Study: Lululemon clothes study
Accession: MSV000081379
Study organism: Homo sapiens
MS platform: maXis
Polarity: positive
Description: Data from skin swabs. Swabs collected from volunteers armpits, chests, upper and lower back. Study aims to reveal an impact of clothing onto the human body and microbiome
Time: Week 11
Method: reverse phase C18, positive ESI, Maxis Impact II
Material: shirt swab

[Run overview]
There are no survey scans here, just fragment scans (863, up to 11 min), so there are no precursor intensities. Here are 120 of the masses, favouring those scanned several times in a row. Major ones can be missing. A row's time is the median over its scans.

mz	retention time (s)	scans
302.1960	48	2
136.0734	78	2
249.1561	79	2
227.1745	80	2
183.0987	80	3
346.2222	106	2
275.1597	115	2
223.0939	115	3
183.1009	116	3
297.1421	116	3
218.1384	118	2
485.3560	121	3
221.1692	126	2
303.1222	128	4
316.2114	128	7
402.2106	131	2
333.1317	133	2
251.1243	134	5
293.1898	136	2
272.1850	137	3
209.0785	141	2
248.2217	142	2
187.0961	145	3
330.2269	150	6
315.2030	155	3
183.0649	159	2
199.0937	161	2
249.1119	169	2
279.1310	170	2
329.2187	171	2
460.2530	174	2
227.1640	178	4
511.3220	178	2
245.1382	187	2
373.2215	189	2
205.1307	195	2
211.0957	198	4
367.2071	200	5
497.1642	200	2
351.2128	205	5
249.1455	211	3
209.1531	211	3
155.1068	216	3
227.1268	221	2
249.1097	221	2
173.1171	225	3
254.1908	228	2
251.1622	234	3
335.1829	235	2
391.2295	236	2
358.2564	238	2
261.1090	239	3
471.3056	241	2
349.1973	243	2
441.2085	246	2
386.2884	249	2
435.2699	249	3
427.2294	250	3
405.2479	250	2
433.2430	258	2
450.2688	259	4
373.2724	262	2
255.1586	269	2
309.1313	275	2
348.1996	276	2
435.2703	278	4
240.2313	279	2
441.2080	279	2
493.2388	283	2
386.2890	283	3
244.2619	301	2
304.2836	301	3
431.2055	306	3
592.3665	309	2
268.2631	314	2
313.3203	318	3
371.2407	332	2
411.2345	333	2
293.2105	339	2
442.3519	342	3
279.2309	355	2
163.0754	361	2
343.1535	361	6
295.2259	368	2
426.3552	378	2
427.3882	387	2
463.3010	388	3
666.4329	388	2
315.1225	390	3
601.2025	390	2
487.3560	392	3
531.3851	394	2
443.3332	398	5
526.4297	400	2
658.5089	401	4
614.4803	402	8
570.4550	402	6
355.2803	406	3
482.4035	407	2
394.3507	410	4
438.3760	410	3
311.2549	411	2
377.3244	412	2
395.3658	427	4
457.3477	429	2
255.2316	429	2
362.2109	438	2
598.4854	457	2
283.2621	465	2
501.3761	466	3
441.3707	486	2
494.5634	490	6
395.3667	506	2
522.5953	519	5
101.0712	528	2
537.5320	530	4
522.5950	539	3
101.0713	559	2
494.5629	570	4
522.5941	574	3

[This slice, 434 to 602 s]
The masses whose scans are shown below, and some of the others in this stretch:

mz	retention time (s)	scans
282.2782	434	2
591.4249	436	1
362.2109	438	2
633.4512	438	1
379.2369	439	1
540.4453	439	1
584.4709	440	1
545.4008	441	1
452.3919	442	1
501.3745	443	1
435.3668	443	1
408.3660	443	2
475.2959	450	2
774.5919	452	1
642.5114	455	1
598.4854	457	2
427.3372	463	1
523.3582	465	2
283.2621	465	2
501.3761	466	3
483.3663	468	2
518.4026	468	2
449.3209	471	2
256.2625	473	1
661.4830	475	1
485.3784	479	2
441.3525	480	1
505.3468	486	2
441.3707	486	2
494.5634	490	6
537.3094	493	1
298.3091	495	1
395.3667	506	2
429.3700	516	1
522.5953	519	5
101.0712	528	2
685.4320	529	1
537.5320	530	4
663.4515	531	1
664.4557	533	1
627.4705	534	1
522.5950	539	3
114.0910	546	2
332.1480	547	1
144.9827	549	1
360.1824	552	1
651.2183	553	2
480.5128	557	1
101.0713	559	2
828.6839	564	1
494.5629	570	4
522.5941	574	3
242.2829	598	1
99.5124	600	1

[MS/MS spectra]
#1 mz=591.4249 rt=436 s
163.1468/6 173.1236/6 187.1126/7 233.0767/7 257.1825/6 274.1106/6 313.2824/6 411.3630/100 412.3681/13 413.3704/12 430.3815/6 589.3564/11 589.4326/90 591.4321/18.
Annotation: Best ion formula, uncertain: C35H59O7+.

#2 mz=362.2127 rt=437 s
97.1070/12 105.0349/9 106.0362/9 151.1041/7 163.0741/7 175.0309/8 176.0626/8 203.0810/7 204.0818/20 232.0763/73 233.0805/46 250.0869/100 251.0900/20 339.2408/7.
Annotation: [M+H]+ of C24H27NO2; best candidate, uncertain: Octocrylene, CCCCC(CC)COC(=O)C(C#N)=C(c1ccccc1)c1ccccc1. Class: Benzene and substituted derivatives.
Peak formulas, by exact mass:
m/z 250.0869 C16H12NO2+
m/z 232.0763 C16H10NO+
m/z 204.0818 C15H10N+
m/z 163.0741 C10H11O2+
m/z 105.0349 C7H5O+
Ranked candidates for C24H27NO2 [M+H]+:
Octocrylene, CCCCC(CC)COC(=O)C(C#N)=C(c1ccccc1)c1ccccc1: 61%
none of these: 39%

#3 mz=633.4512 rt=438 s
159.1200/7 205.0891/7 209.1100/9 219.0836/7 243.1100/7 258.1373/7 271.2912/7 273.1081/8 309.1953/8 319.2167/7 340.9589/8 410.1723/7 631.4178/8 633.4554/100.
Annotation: Best ion formula, uncertain: C32H66NaO10+. Another ion of the same compound would help confirm this.

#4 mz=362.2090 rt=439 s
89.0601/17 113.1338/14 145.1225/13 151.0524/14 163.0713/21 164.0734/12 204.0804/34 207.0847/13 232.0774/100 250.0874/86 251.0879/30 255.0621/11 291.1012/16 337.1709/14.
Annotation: [M+H]+ of C24H27NO2; best candidate, uncertain: Octocrylene, CCCCC(CC)COC(=O)C(C#N)=C(c1ccccc1)c1ccccc1. Class: Benzene and substituted derivatives.
Peak formulas, by exact mass:
m/z 250.0874 C16H12NO2+
m/z 232.0774 C16H10NO+
m/z 204.0804 C15H10N+
m/z 145.1225 C8H17O2+
m/z 113.1338 C8H17+
Ranked candidates for C24H27NO2 [M+H]+:
Octocrylene, CCCCC(CC)COC(=O)C(C#N)=C(c1ccccc1)c1ccccc1: 61%
none of these: 39%

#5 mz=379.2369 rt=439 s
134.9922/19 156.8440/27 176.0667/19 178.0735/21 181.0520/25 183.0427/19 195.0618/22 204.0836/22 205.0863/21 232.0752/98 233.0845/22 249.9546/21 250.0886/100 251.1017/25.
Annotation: Appears at about the same time as scan 2, and together they fit one molecule, C24H27NO2, as [M+H]+ there and [M+NH4]+ here. [M+NH4]+ of C24H27NO2; probably Octocrylene, CCCCC(CC)COC(=O)C(C#N)=C(c1ccccc1)c1ccccc1 or a near isomer. Much of the strong signal is not assigned to this ion.

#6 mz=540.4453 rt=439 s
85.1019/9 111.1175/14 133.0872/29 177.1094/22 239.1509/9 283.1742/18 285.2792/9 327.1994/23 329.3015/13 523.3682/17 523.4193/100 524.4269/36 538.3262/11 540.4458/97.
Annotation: [M+NH4]+ of C28H58O8; probably CCCCCCCCCCCCCCOCCOCCOCCOCCOCCOCCOCCO or a near isomer.
Peak formulas, by exact mass:
m/z 540.4458 precursor
m/z 523.4193 C28H59O8+ (loss of NH3)
m/z 327.1994 C14H31O8+
m/z 285.2792 C18H37O2+
m/z 283.1742 C12H27O7+
m/z 239.1509 C10H23O6+
m/z 111.1175 C8H15+
m/z 85.1019 C6H13+

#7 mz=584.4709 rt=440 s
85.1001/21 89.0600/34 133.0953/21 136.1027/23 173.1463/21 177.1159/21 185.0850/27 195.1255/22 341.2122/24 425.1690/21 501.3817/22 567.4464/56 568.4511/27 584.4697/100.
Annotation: Best ion formula, uncertain: C30H66NO9+. This scan alone may not settle the call.

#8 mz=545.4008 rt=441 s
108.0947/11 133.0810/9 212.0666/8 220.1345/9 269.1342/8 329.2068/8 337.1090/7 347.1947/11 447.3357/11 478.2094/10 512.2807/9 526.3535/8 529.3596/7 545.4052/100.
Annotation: Elutes with scan 6, and together they fit one molecule, C28H58O8, as [M+NH4]+ there and [M+Na]+ here. So this ion is probably C28H58NaO8+.

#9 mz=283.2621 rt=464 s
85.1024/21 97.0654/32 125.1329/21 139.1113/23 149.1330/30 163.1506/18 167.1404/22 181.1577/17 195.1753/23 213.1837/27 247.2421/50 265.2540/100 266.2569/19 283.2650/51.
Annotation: The ion is C18H35O2+.
Peak formulas, by exact mass:
m/z 283.2650 precursor
m/z 265.2540 C18H33O+ (loss of H2O)
m/z 247.2421 C18H31+ (loss of 2 H2O)
m/z 213.1837 C13H25O2+ (loss of C5H10)
m/z 195.1753 C13H23O+ (loss of C5H12O)
m/z 181.1577 C12H21O+
m/z 149.1330 C11H17+
m/z 139.1113 C9H15O+
m/z 125.1329 C9H17+
m/z 97.0654 C6H9O+
m/z 85.1024 C6H13+

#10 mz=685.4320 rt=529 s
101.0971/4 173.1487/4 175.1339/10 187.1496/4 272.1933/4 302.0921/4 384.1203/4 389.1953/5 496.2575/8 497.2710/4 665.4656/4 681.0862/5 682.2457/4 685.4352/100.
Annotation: Best ion formula, uncertain: C42H63NaO4P+. Another ion of the same compound would help confirm this.

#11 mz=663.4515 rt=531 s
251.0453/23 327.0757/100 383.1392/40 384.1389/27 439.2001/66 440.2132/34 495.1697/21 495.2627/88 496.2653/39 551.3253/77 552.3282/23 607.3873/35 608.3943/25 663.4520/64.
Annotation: Level 3: C42H63O4P | [M+H]+ | Tris(2,4-di-tert-butylphenyl)phosphate or isomer | CC(C)(C)c1ccc(OP(=O)(Oc2ccc(C(C)(C)C)cc2C(C)(C)C)Oc2ccc(C(C)(C)C)cc2C(C)(C)C)c(C(C)(C)C)c1. Class: Organic acids and derivatives > Organic phosphoric acids and derivatives.
Peak formulas, by exact mass:
m/z 663.4520 precursor
m/z 607.3873 C38H56O4P+ (loss of C4H8)
m/z 551.3253 C34H48O4P+
m/z 495.2627 C30H40O4P+
m/z 439.2001 C26H32O4P+
m/z 383.1392 C22H24O4P+
m/z 327.0757 C18H16O4P+

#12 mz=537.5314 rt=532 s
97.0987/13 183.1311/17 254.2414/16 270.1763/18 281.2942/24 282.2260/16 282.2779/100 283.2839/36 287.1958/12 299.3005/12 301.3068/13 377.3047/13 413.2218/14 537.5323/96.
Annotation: Best ion formula, uncertain: C34H69N2O2+. This scan alone may not settle the call.
Peak formulas, by exact mass:
m/z 537.5323 precursor
m/z 301.3068 C19H41O2+
m/z 282.2779 C18H36NO+
m/z 281.2942 C18H37N2+
Ranked candidates for C34H68N2O2 [M+H]+:
N-[2-(hexadecanoylamino)ethyl]hexadecanamide, CCCCCCCCCCCCCCCC(=O)NCCNC(=O)CCCCCCCCCCCCCCC: 24%
2-hexyl-N-[2-(2-hexyldecanoylamino)ethyl]decanamide, CCCCCCCCC(CCCCCC)C(=O)NCCNC(=O)C(CCCCCC)CCCCCCCC: 3%
none of these: 73%

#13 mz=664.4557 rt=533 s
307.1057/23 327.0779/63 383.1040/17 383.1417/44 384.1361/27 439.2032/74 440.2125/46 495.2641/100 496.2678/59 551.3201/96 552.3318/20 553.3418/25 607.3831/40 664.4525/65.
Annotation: Best ion formula, uncertain: C42H64O4P+. The selected precursor is its M+1 isotope peak.

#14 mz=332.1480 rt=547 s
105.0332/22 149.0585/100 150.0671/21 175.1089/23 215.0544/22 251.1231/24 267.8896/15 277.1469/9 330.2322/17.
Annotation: Best ion formula, uncertain: C18H22NO5+. This scan alone may not settle the call.
Peak formulas, by exact mass:
m/z 277.1469 C16H21O4+ (loss of C2HNO)
m/z 149.0585 C9H9O2+
m/z 105.0332 C7H5O+

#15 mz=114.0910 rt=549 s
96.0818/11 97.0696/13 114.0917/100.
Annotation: The ion is C6H12NO+. This scan alone may not settle the call.

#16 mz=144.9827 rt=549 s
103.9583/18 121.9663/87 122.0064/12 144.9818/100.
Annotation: Best ion formula, uncertain: C5H2N2NaS+. This scan alone may not settle the call. Much of the strong signal is not assigned to this ion.

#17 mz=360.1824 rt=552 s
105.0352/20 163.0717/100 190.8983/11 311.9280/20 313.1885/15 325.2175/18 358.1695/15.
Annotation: Best ion formula, uncertain: C20H26NO5+. This scan alone may not settle the call. Much of the strong signal is not assigned to this ion.

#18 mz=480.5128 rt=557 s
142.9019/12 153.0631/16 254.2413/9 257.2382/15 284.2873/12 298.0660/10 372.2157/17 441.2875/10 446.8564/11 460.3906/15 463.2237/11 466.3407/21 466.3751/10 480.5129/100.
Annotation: Best ion formula, uncertain: C32H66NO+. This scan alone may not settle the call. Much of the strong signal is not assigned to this ion.

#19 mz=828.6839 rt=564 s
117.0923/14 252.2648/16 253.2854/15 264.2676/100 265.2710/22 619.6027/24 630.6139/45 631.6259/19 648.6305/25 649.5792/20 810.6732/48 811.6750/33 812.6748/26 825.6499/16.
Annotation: Tentatively the lipid HexCer 42:1;O3 (C48H93NO9, [M+H]+).
Peak formulas, by exact mass:
m/z 811.6750 C48H91O9+ (loss of NH3)
m/z 810.6732 C48H92NO8+ (loss of H2O)
m/z 649.5792 C41H77O5+
m/z 648.6305 C42H82NO3+
m/z 630.6139 C42H80NO2+
m/z 619.6027 C41H79O3+
m/z 264.2676 C18H34N+
m/z 117.0923 C6H13O2+

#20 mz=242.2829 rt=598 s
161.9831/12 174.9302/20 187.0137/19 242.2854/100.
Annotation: Best ion formula, uncertain: C16H36N+.

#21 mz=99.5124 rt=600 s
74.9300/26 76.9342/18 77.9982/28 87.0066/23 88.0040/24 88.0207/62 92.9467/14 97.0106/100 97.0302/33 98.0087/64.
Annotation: No confident formula. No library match.

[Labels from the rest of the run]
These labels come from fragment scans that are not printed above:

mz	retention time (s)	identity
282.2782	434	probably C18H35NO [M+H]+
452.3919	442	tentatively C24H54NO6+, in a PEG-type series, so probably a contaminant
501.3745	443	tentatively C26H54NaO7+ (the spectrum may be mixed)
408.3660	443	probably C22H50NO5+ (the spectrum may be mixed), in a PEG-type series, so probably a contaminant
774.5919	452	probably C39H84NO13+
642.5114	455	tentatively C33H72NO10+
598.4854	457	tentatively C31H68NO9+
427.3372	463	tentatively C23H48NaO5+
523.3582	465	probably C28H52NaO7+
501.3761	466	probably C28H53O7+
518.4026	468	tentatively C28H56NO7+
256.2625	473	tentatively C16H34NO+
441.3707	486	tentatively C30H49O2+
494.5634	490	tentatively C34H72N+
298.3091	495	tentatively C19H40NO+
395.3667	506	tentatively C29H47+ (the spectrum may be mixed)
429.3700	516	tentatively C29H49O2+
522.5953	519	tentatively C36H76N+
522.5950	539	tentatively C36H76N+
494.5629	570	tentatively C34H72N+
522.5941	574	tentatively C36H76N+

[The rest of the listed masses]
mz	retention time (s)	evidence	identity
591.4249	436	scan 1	tentatively C35H59O7+
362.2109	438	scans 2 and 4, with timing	probably [M+H]+ of the molecule that gives 379.2369 (likely Octocrylene or an isomer), usually a lab contaminant
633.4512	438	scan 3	tentatively C32H66NaO10+
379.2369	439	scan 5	likely Octocrylene or an isomer, C24H27NO2 [M+NH4]+ (the spectrum may be mixed), usually a lab contaminant
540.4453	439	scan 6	likely CCCCCCCCCCCCCCOCCOCCOCCOCCOCCOCCOCCO or an isomer, C28H58O8 [M+NH4]+, usually a lab contaminant
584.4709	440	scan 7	tentatively C30H66NO9+, in a PEG-type series, so probably a contaminant
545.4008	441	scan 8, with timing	probably [M+Na]+ of the molecule that gives 540.4453 (likely CCCCCCCCCCCCCCOCCOCCOCCOCCOCCOCCOCCO or an isomer), usually a lab contaminant
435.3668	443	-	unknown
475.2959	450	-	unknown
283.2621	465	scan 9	C18H35O2+
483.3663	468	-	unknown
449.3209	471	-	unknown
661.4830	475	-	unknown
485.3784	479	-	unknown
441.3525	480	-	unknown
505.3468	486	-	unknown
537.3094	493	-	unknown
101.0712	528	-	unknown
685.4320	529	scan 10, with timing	probably [M+Na]+ of the molecule that gives 663.4515 (tentatively Tris(2,4-di-tert-butylphenyl)phosphate or an isomer), usually a lab contaminant
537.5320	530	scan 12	tentatively C34H69N2O2+
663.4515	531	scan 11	tentatively Tris(2,4-di-tert-butylphenyl)phosphate or an isomer, C42H63O4P [M+H]+, usually a lab contaminant
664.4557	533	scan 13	perhaps an isotope peak of C42H64O4P+
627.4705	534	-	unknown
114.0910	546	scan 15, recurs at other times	probably C6H12NO+ (perhaps background, or a peak's tail)
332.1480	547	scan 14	tentatively C18H22NO5+
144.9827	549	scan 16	tentatively C5H2N2NaS+ (the spectrum may be mixed)
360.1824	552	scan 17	tentatively C20H26NO5+ (the spectrum may be mixed)
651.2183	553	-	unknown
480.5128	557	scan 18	tentatively C32H66NO+ (the spectrum may be mixed)
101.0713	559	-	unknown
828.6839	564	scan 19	tentatively HexCer 42:1;O3, C48H93NO9 [M+H]+
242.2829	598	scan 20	tentatively C16H36N+
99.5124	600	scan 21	unknown

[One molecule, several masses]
- At 439 s, 2 masses probably come from one molecule, likely Octocrylene or an isomer (C24H27NO2), usually a lab contaminant: 379.2369 [M+NH4]+ and 362.2109 [M+H]+.
- At 439 s, 2 masses probably come from one molecule, likely CCCCCCCCCCCCCCOCCOCCOCCOCCOCCOCCOCCO or an isomer (C28H58O8), usually a lab contaminant: 540.4453 [M+NH4]+ and 545.4008 [M+Na]+.
- At 531 s, 2 masses probably come from one molecule, tentatively Tris(2,4-di-tert-butylphenyl)phosphate or an isomer (C42H63O4P), usually a lab contaminant: 663.4515 [M+H]+ and 685.4320 [M+Na]+.